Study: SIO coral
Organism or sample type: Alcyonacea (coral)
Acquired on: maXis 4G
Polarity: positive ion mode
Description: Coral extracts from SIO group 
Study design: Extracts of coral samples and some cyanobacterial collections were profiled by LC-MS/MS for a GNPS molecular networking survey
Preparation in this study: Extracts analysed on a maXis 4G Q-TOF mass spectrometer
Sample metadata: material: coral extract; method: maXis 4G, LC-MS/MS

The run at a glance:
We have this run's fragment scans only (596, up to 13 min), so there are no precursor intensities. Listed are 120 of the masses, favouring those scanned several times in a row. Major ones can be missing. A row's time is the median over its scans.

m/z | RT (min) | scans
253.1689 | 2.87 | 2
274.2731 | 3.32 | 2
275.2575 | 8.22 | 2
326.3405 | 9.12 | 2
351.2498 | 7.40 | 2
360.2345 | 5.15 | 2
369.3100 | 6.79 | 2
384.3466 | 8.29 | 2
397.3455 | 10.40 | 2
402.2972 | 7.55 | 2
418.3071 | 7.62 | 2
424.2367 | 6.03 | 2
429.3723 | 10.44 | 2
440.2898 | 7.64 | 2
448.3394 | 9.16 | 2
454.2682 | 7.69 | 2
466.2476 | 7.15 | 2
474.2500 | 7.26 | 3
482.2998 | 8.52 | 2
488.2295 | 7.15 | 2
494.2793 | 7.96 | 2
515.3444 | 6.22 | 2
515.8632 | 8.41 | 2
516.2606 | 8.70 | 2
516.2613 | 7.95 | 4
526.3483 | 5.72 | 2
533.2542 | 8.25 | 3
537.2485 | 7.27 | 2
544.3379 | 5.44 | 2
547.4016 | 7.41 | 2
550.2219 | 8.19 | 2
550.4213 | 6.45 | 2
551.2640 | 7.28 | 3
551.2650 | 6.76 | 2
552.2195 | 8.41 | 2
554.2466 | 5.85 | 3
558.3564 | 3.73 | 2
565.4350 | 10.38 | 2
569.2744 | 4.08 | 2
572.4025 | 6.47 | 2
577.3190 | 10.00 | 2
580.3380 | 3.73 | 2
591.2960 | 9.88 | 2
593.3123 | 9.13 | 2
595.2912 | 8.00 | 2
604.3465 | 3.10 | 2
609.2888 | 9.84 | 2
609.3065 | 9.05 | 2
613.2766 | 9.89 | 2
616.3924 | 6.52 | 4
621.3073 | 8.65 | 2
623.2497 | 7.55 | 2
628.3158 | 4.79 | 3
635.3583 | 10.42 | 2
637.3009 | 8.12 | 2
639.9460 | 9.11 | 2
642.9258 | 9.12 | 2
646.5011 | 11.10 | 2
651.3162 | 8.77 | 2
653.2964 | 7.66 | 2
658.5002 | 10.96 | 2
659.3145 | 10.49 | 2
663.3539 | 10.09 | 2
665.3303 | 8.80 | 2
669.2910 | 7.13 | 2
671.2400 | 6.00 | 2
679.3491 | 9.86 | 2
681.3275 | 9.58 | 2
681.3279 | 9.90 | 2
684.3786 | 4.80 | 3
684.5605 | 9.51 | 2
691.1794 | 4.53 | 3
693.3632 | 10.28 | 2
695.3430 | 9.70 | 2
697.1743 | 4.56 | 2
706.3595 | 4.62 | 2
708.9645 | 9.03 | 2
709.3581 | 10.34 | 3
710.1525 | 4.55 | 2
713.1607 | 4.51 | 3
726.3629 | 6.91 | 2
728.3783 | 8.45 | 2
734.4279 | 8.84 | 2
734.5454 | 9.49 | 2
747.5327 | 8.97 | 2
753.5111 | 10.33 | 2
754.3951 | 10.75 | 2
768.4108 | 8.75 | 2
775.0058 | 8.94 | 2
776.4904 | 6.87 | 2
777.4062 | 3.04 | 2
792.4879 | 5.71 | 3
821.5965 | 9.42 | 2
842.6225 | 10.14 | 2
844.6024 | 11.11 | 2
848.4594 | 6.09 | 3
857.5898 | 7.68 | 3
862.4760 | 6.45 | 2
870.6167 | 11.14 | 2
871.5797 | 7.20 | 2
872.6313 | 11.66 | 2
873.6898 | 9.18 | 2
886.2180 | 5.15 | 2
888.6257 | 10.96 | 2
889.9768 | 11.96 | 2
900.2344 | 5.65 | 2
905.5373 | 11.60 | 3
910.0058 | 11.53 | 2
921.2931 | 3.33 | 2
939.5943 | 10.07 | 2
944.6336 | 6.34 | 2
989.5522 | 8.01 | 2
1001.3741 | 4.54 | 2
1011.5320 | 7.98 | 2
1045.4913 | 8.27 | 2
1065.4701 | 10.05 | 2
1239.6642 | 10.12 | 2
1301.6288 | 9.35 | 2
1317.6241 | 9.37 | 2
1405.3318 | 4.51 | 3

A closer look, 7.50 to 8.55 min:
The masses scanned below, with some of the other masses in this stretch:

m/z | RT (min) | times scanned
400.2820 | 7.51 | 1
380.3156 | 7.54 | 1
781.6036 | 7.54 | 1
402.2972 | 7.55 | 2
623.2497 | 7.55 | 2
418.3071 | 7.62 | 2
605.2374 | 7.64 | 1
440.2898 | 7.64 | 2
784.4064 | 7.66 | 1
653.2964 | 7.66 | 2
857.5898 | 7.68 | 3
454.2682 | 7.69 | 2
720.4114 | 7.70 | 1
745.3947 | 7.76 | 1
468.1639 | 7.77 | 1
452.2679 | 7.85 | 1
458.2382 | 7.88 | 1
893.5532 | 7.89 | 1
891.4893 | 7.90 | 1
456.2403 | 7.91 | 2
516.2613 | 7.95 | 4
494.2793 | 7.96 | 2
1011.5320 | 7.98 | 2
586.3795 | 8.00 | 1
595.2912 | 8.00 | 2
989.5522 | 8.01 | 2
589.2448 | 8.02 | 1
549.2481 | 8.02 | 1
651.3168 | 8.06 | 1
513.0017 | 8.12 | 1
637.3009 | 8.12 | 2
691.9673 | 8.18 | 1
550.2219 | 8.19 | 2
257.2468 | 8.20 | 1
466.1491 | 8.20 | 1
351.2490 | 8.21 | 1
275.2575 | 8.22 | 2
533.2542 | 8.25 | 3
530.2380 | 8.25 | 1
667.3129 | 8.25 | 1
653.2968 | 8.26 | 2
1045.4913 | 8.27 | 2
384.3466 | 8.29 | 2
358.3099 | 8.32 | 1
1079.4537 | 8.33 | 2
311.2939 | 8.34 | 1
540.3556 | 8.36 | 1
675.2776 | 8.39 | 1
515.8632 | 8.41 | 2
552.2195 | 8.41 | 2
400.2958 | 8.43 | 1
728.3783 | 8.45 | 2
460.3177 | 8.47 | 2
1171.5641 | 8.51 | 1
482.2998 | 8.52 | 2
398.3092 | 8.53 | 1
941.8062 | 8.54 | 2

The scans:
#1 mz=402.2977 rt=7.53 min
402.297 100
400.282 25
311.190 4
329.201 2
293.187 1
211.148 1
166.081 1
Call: Tentative composition C23H41NNaO3+.

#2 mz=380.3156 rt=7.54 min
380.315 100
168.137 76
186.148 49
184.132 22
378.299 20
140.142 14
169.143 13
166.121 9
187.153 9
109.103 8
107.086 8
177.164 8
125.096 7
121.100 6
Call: Likely formula C23H41NO3 ([M+H]+, ion C23H42NO3+). (p = 0.75).
Peak formulas, by exact mass:
  380.315 C23H42NO3+ precursor
  186.148 C10H20NO2+
  184.132 C10H18NO2+
  177.164 C13H21+
  168.137 C10H18NO+
  125.096 C8H13O+
  107.086 C8H11+

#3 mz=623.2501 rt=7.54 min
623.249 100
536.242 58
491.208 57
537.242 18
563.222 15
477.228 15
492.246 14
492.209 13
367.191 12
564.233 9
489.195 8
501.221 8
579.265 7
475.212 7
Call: Tentative composition C35H35N4O7+. (p = 0.54).
Possible structures for C35H34N4O7 [M+H]+ (probability):
  C=CC1=C(C)C2=NC1=CC1=NC(=CC3=NC4=C(C5=NC(=C2)C(C)C5CCC(=O)O)C(O)(C(=O)OC)OC(=O)C4=C3C)C(CC)=C1C (in silico) 12%
  not listed 88%
Peak formulas, by exact mass:
  623.249 C35H35N4O7+ precursor
  536.242 C34H34NO5+
  491.208 C30H27N4O3+

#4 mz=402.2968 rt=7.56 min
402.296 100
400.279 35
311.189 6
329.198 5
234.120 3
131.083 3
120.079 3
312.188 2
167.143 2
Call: Comes out with scan 2, and the two masses fit one molecule, C23H41NO3, as [M+H]+ there and [M+Na]+ here. The ion is then C23H41NNaO3+.

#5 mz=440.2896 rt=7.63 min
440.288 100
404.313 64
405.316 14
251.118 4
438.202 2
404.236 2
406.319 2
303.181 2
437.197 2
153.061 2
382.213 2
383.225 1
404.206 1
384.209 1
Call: Likely formula C23H44ClNO3 ([M+Na]+, ion C23H44ClNNaO3+). (p = 0.76).
Possible structures for C23H44ClNO3 [M+Na]+ (probability):
  Columbamide H, CCCCCCCCC(Cl)CCCCC=CCCC(=O)N(C)C(CO)COC 26%
  methyl 3-chloro-2-hydroxyiminodocosanoate, CCCCCCCCCCCCCCCCCCCC(Cl)C(=NO)C(=O)OC 4%
  not listed 70%
Peak formulas, by exact mass:
  440.288 C23H44ClNNaO3+ precursor
  404.313 C23H43NNaO3+
  251.118 C13H21ClNaO+

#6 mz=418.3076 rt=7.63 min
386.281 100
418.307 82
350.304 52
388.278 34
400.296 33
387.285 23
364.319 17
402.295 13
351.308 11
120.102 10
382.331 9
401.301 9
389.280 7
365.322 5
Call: Elutes with scan 5, and the two masses fit one molecule, C23H44ClNO3, as [M+Na]+ there and [M+H]+ here. The ion is then C23H45ClNO3+.
Possible structures for C23H44ClNO3 [M+H]+ (probability):
  Columbamide H, CCCCCCCCC(Cl)CCCCC=CCCC(=O)N(C)C(CO)COC 10%
  not listed 90%
Peak formulas, by exact mass:
  418.307 C23H45ClNO3+ precursor
  400.296 C23H43ClNO2+
  386.281 C22H41ClNO2+
  382.331 C23H44NO3+
  364.319 C23H42NO2+
  350.304 C22H40NO2+
  120.102 C5H14NO2+

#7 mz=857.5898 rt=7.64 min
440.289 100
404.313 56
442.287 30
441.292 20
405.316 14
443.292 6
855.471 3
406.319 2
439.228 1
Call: Elutes with scan 5, and together they fit one molecule, C23H44ClNO3, as [M+Na]+ there and [2M+Na]+ here. The ion is then C46H88Cl2N2NaO6+.
Peak formulas, by exact mass:
  442.287 C28H41ClNO+

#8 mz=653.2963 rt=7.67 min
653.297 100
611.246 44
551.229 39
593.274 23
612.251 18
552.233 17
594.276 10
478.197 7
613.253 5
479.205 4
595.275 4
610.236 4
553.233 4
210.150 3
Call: Likely formula C37H40N4O7 ([M+H]+, ion C37H41N4O7+). (p = 0.97). Class: Tetrapyrroles and derivatives.
Peak formulas, by exact mass:
  653.297 C37H41N4O7+ precursor
  611.246 C34H35N4O7+
  593.274 C35H37N4O5+
  551.229 C32H31N4O5+
  478.197 C26H28N3O6+

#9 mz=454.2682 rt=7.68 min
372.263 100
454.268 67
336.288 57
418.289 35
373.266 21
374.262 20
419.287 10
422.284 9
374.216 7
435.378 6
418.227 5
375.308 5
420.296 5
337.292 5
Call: Likely formula C23H42ClNO4 ([M+Na]+, ion C23H42ClNNaO4+). This ion alone may not settle the call. (p = 0.85).
Peak formulas, by exact mass:
  454.268 C23H42ClNNaO4+ precursor
  418.289 C23H41NNaO4+
  336.288 C21H38NO2+

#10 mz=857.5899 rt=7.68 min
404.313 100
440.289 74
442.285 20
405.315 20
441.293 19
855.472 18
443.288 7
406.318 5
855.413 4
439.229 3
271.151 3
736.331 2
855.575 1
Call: Appears at about the same time as scan 5, and together they fit one molecule, C23H44ClNO3, as [M+Na]+ there and [2M+Na]+ here. So this ion is probably C46H88Cl2N2NaO6+.

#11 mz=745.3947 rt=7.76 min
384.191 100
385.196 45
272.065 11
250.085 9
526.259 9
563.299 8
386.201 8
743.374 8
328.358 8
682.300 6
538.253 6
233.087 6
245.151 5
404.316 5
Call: The ion is C48H54N2NaO4+. (p = 0.92).
Peak formulas, by exact mass:
  404.316 C25H42NO3+
  384.191 C24H27NNaO2+
  250.085 C16H12NO2+
  245.151 C14H22NaO2+

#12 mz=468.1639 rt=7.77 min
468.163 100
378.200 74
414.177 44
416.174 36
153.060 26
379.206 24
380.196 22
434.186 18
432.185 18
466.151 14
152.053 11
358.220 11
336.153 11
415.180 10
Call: Losses from the precursor: HCl to 432.185.

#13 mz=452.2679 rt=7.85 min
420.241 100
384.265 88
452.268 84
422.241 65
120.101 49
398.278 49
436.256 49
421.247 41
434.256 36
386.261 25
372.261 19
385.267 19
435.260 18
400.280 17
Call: Likely formula C23H43Cl2NO3 ([M+H]+, ion C23H44Cl2NO3+).

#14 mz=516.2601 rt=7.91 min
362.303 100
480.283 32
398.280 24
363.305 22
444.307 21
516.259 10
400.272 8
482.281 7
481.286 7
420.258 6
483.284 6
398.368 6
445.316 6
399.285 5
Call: Likely formula C25H45Cl2NO4 ([M+Na]+, ion C25H45Cl2NNaO4+). (p = 0.79). Class: Fatty Acyls.
Possible structures for C25H45Cl2NO4 [M+Na]+ (probability):
  Columbamide F, COCC(COC(C)=O)N(C)C(=O)CCC=CCCCCC(Cl)CCCCCCCCCl 43%
  not listed 57%
Peak formulas, by exact mass:
  516.259 C25H45Cl2NNaO4+ precursor
  480.283 C25H44ClNNaO4+

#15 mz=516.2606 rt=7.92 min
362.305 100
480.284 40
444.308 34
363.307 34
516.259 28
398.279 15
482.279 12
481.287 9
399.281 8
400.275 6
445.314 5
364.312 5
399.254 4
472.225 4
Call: Likely formula C25H45Cl2NO4 ([M+Na]+, ion C25H45Cl2NNaO4+). (p = 0.80). Class: Fatty Acyls.
Possible structures for C25H45Cl2NO4 [M+Na]+ (probability):
  Columbamide F, COCC(COC(C)=O)N(C)C(=O)CCC=CCCCCC(Cl)CCCCCCCCCl 43%
  not listed 57%
Peak formulas, by exact mass:
  516.259 C25H45Cl2NNaO4+ precursor
  480.284 C25H44ClNNaO4+
  362.305 C23H40NO2+

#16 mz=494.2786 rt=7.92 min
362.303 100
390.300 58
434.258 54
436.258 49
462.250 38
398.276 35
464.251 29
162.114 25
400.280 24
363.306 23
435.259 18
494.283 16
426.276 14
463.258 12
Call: Comes out with scan 14, and together they fit one molecule, C25H45Cl2NO4, as [M+Na]+ there and [M+H]+ here. Tentatively Columbamide F, COCC(COC(C)=O)N(C)C(=O)CCC=CCCCCC(Cl)CCCCCCCCCl or a related isomer (C25H45Cl2NO4, [M+H]+).

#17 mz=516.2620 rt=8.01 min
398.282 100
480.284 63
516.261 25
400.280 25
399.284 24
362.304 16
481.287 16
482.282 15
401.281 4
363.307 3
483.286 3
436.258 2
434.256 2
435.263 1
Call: Appears at about the same time as scan 16, and the two masses fit one molecule, C25H45Cl2NO4, as [M+H]+ there and [M+Na]+ here. The ion is then C25H45Cl2NNaO4+.
Peak formulas, by exact mass:
  516.261 C25H45Cl2NNaO4+ precursor
  480.284 C25H44ClNNaO4+
  398.282 C23H41ClNO2+
  362.304 C23H40NO2+

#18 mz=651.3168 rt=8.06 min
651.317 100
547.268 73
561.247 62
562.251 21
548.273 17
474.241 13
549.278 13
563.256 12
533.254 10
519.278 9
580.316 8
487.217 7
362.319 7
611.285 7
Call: Tentative composition C38H43N4O6+. (p = 0.75). Class: Tetrapyrroles and derivatives.
Possible structures for C38H42N4O6 [M+H]+ (probability):
  C=CCOC(=O)CCC1C2=C3c4[nH]c(c(C)c4C(=O)C3C(=O)OC)C=c3[nH]c(c(C=O)c3CC)=Cc3[nH]c(c(C)c3CC)C=C(N2)C1C 10%
  CCc1c(C)c2cc3[nH]c(cc4nc(c5c6nc(cc1[nH]2)C(C)=C6C1(C5)OCCO1)C(CCC(=O)OC)C4C)c(C)c3C=CC(=O)OC 4%
  COC(=O)CCc1c(C)c2cc3nc(cc4nc(cc5[nH]c(cc1[nH]2)c(CCC(=O)OC)c5C)C(CC(C)=O)=C4C)C(CC(C)=O)=C3C 3%
  not listed 83%
Peak formulas, by exact mass:
  651.317 C38H43N4O6+ precursor
  611.285 C35H39N4O6+
  580.316 C36H42N3O4+
  563.256 C38H33N3O2+•
  561.247 C34H33N4O4+
  547.268 C34H35N4O3+
  533.254 C33H33N4O3+
  487.217 C36H27N2+
  474.241 C33H32NO2+

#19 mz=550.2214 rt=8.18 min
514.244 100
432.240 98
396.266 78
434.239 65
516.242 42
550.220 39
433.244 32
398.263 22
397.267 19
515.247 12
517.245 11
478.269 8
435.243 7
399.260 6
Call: Tentatively Columbamide G, COCC(COC(C)=O)N(C)C(=O)CCC=CCCCCC(Cl)CCCCCCCC(Cl)Cl or a related isomer (C25H44Cl3NO4, [M+Na]+). A better scan would help confirm this. (p = 0.61).
Peak formulas, by exact mass:
  550.220 C25H44Cl3NNaO4+ precursor
  514.244 C25H43Cl2NNaO4+
  396.266 C23H39ClNO2+

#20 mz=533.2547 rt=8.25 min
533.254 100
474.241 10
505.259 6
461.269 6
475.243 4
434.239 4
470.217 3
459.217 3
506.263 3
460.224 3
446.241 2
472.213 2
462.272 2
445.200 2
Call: Tentative composition C33H33N4O3+. A better scan would help confirm this.

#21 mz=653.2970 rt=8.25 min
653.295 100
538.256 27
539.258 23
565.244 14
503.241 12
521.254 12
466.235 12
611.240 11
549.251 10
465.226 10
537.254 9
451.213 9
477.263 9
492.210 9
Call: Likely formula C37H40N4O7 ([M+H]+, ion C37H41N4O7+). A better scan would help confirm this. (p = 0.70).
Peak formulas, by exact mass:
  653.295 C37H41N4O7+ precursor
  565.244 C33H33N4O5+
  549.251 C35H35NO5+•
  539.258 C29H37N3O7+•
  538.256 C34H36NO5+
  521.254 C32H33N4O3+
  492.210 C27H30N3O6+
  477.263 C31H33N4O+
  466.235 C31H32NO3+

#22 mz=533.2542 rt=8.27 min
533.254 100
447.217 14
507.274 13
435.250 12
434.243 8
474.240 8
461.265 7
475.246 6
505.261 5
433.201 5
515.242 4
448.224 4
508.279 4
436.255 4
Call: Tentative composition C33H33N4O3+. A better scan would help confirm this.

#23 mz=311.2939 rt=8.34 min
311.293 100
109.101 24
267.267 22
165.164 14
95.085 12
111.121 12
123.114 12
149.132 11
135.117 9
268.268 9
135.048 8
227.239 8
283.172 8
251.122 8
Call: The ion is C20H39O2+. (p = 0.99).
Peak formulas, by exact mass:
  311.293 C20H39O2+ precursor
  267.267 C18H35O+
  165.164 C12H21+
  149.132 C11H17+
  135.117 C10H15+
  109.101 C8H13+
  95.085 C7H11+

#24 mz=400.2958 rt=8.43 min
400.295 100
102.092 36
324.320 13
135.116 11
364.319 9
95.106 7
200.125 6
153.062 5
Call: Losses from the precursor: HCl to 364.319. Fragments with one fitting formula: 135.116 C10H15+.

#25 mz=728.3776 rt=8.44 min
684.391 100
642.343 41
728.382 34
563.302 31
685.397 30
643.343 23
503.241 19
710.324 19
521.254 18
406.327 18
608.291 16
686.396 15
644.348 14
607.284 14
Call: Candidate ion formulas, none certain: C36H59NO12P+, score 0.45.

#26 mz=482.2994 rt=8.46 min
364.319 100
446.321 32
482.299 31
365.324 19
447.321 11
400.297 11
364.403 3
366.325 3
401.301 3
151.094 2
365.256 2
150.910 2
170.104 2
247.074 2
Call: Likely formula C25H46ClNO4 ([M+Na]+, ion C25H46ClNNaO4+). (p = 0.77).
Possible structures for C25H46ClNO4 [M+Na]+ (probability):
  CCCCCCCCC(Cl)CCCCC=CCCC(=O)N(C)C(COC)COC(C)=O (in silico) 16%
  CCCCCCC(Cl)CCCCCCC=CCCC(=O)N(C)C(COC)COC(C)=O (in silico) 3%
  not listed 81%
Peak formulas, by exact mass:
  482.299 C25H46ClNNaO4+ precursor
  446.321 C25H45NNaO4+
  400.297 C23H43ClNO2+

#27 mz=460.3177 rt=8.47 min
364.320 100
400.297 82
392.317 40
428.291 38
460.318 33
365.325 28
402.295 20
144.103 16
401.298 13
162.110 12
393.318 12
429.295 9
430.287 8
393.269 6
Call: Appears at about the same time as scan 26, and together they fit one molecule, C25H46ClNO4, as [M+Na]+ there and [M+H]+ here. That would make the ion C25H47ClNO4+.
Peak formulas, by exact mass:
  460.318 C25H47ClNO4+ precursor
  428.291 C24H43ClNO3+
  400.297 C23H43ClNO2+
  364.320 C23H42NO2+

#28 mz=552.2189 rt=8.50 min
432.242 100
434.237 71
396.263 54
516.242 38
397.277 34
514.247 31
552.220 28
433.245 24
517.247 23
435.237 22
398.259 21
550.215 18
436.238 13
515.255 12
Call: Losses from the precursor: HCl to 516.242.

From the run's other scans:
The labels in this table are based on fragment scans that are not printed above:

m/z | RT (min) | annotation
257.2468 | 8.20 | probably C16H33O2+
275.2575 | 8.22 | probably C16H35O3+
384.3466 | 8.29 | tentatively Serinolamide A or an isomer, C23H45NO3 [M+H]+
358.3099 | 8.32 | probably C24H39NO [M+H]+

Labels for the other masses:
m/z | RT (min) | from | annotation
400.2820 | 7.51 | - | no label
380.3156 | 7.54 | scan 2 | probably C23H41NO3 [M+H]+
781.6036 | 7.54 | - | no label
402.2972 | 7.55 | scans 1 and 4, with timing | probably [M+Na]+ of the molecule that gives 380.3156 (C23H41NO3)
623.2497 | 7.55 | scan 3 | tentatively C35H35N4O7+
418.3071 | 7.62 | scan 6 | probably C23H44ClNO3 [M+H]+
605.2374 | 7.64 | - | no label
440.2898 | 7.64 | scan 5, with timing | probably [M+Na]+ of the molecule that gives 418.3071 (C23H44ClNO3)
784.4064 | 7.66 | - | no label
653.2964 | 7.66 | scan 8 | probably C37H40N4O7 [M+H]+
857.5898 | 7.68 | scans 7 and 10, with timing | probably [2M+Na]+ of the molecule that gives 418.3071 (C23H44ClNO3)
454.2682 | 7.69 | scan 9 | probably C23H42ClNO4 [M+Na]+
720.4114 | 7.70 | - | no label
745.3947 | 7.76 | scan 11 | C48H54N2NaO4+
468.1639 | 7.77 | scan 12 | no label
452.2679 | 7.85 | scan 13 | probably C23H43Cl2NO3 [M+H]+
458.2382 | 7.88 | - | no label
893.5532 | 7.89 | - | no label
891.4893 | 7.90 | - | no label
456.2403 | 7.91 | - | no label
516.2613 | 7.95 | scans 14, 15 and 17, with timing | probably [M+Na]+ of the molecule that gives 494.2793 (tentatively Columbamide F or an isomer)
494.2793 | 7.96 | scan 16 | tentatively Columbamide F or an isomer, C25H45Cl2NO4 [M+H]+
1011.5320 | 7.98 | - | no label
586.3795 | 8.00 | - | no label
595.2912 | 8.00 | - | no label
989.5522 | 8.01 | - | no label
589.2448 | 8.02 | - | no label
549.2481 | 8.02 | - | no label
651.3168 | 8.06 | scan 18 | tentatively C38H43N4O6+
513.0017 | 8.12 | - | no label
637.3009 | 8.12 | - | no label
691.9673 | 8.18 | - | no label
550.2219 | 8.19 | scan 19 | tentatively Columbamide G or an isomer, C25H44Cl3NO4 [M+Na]+
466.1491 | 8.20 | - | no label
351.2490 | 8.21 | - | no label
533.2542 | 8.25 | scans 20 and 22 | tentatively C33H33N4O3+
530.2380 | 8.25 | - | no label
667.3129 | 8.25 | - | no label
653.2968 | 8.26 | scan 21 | probably C37H40N4O7 [M+H]+
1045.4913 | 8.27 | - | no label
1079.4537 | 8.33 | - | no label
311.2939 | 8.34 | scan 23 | C20H39O2+
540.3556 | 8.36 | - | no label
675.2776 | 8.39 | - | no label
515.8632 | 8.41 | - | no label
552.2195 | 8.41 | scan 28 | no label
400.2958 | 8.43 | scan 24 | no label
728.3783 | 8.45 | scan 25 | no label
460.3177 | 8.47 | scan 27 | probably C25H46ClNO4 [M+H]+
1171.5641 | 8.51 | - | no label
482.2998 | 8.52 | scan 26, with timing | probably [M+Na]+ of the molecule that gives 460.3177 (C25H46ClNO4)
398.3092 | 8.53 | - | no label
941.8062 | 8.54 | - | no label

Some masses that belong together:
- At 7.54 min, 2 masses probably come from one molecule, C23H41NO3: 380.3156 [M+H]+ and 402.2972 [M+Na]+.
- At 7.62 min, 3 masses probably come from one molecule, C23H44ClNO3: 418.3071 [M+H]+, 440.2898 [M+Na]+ and 857.5898 [2M+Na]+.
- At 7.96 min, 2 masses probably come from one molecule, tentatively Columbamide F or an isomer (C25H45Cl2NO4): 494.2793 [M+H]+ and 516.2613 [M+Na]+.
- At 8.47 min, 2 masses probably come from one molecule, C25H46ClNO4: 460.3177 [M+H]+ and 482.2998 [M+Na]+.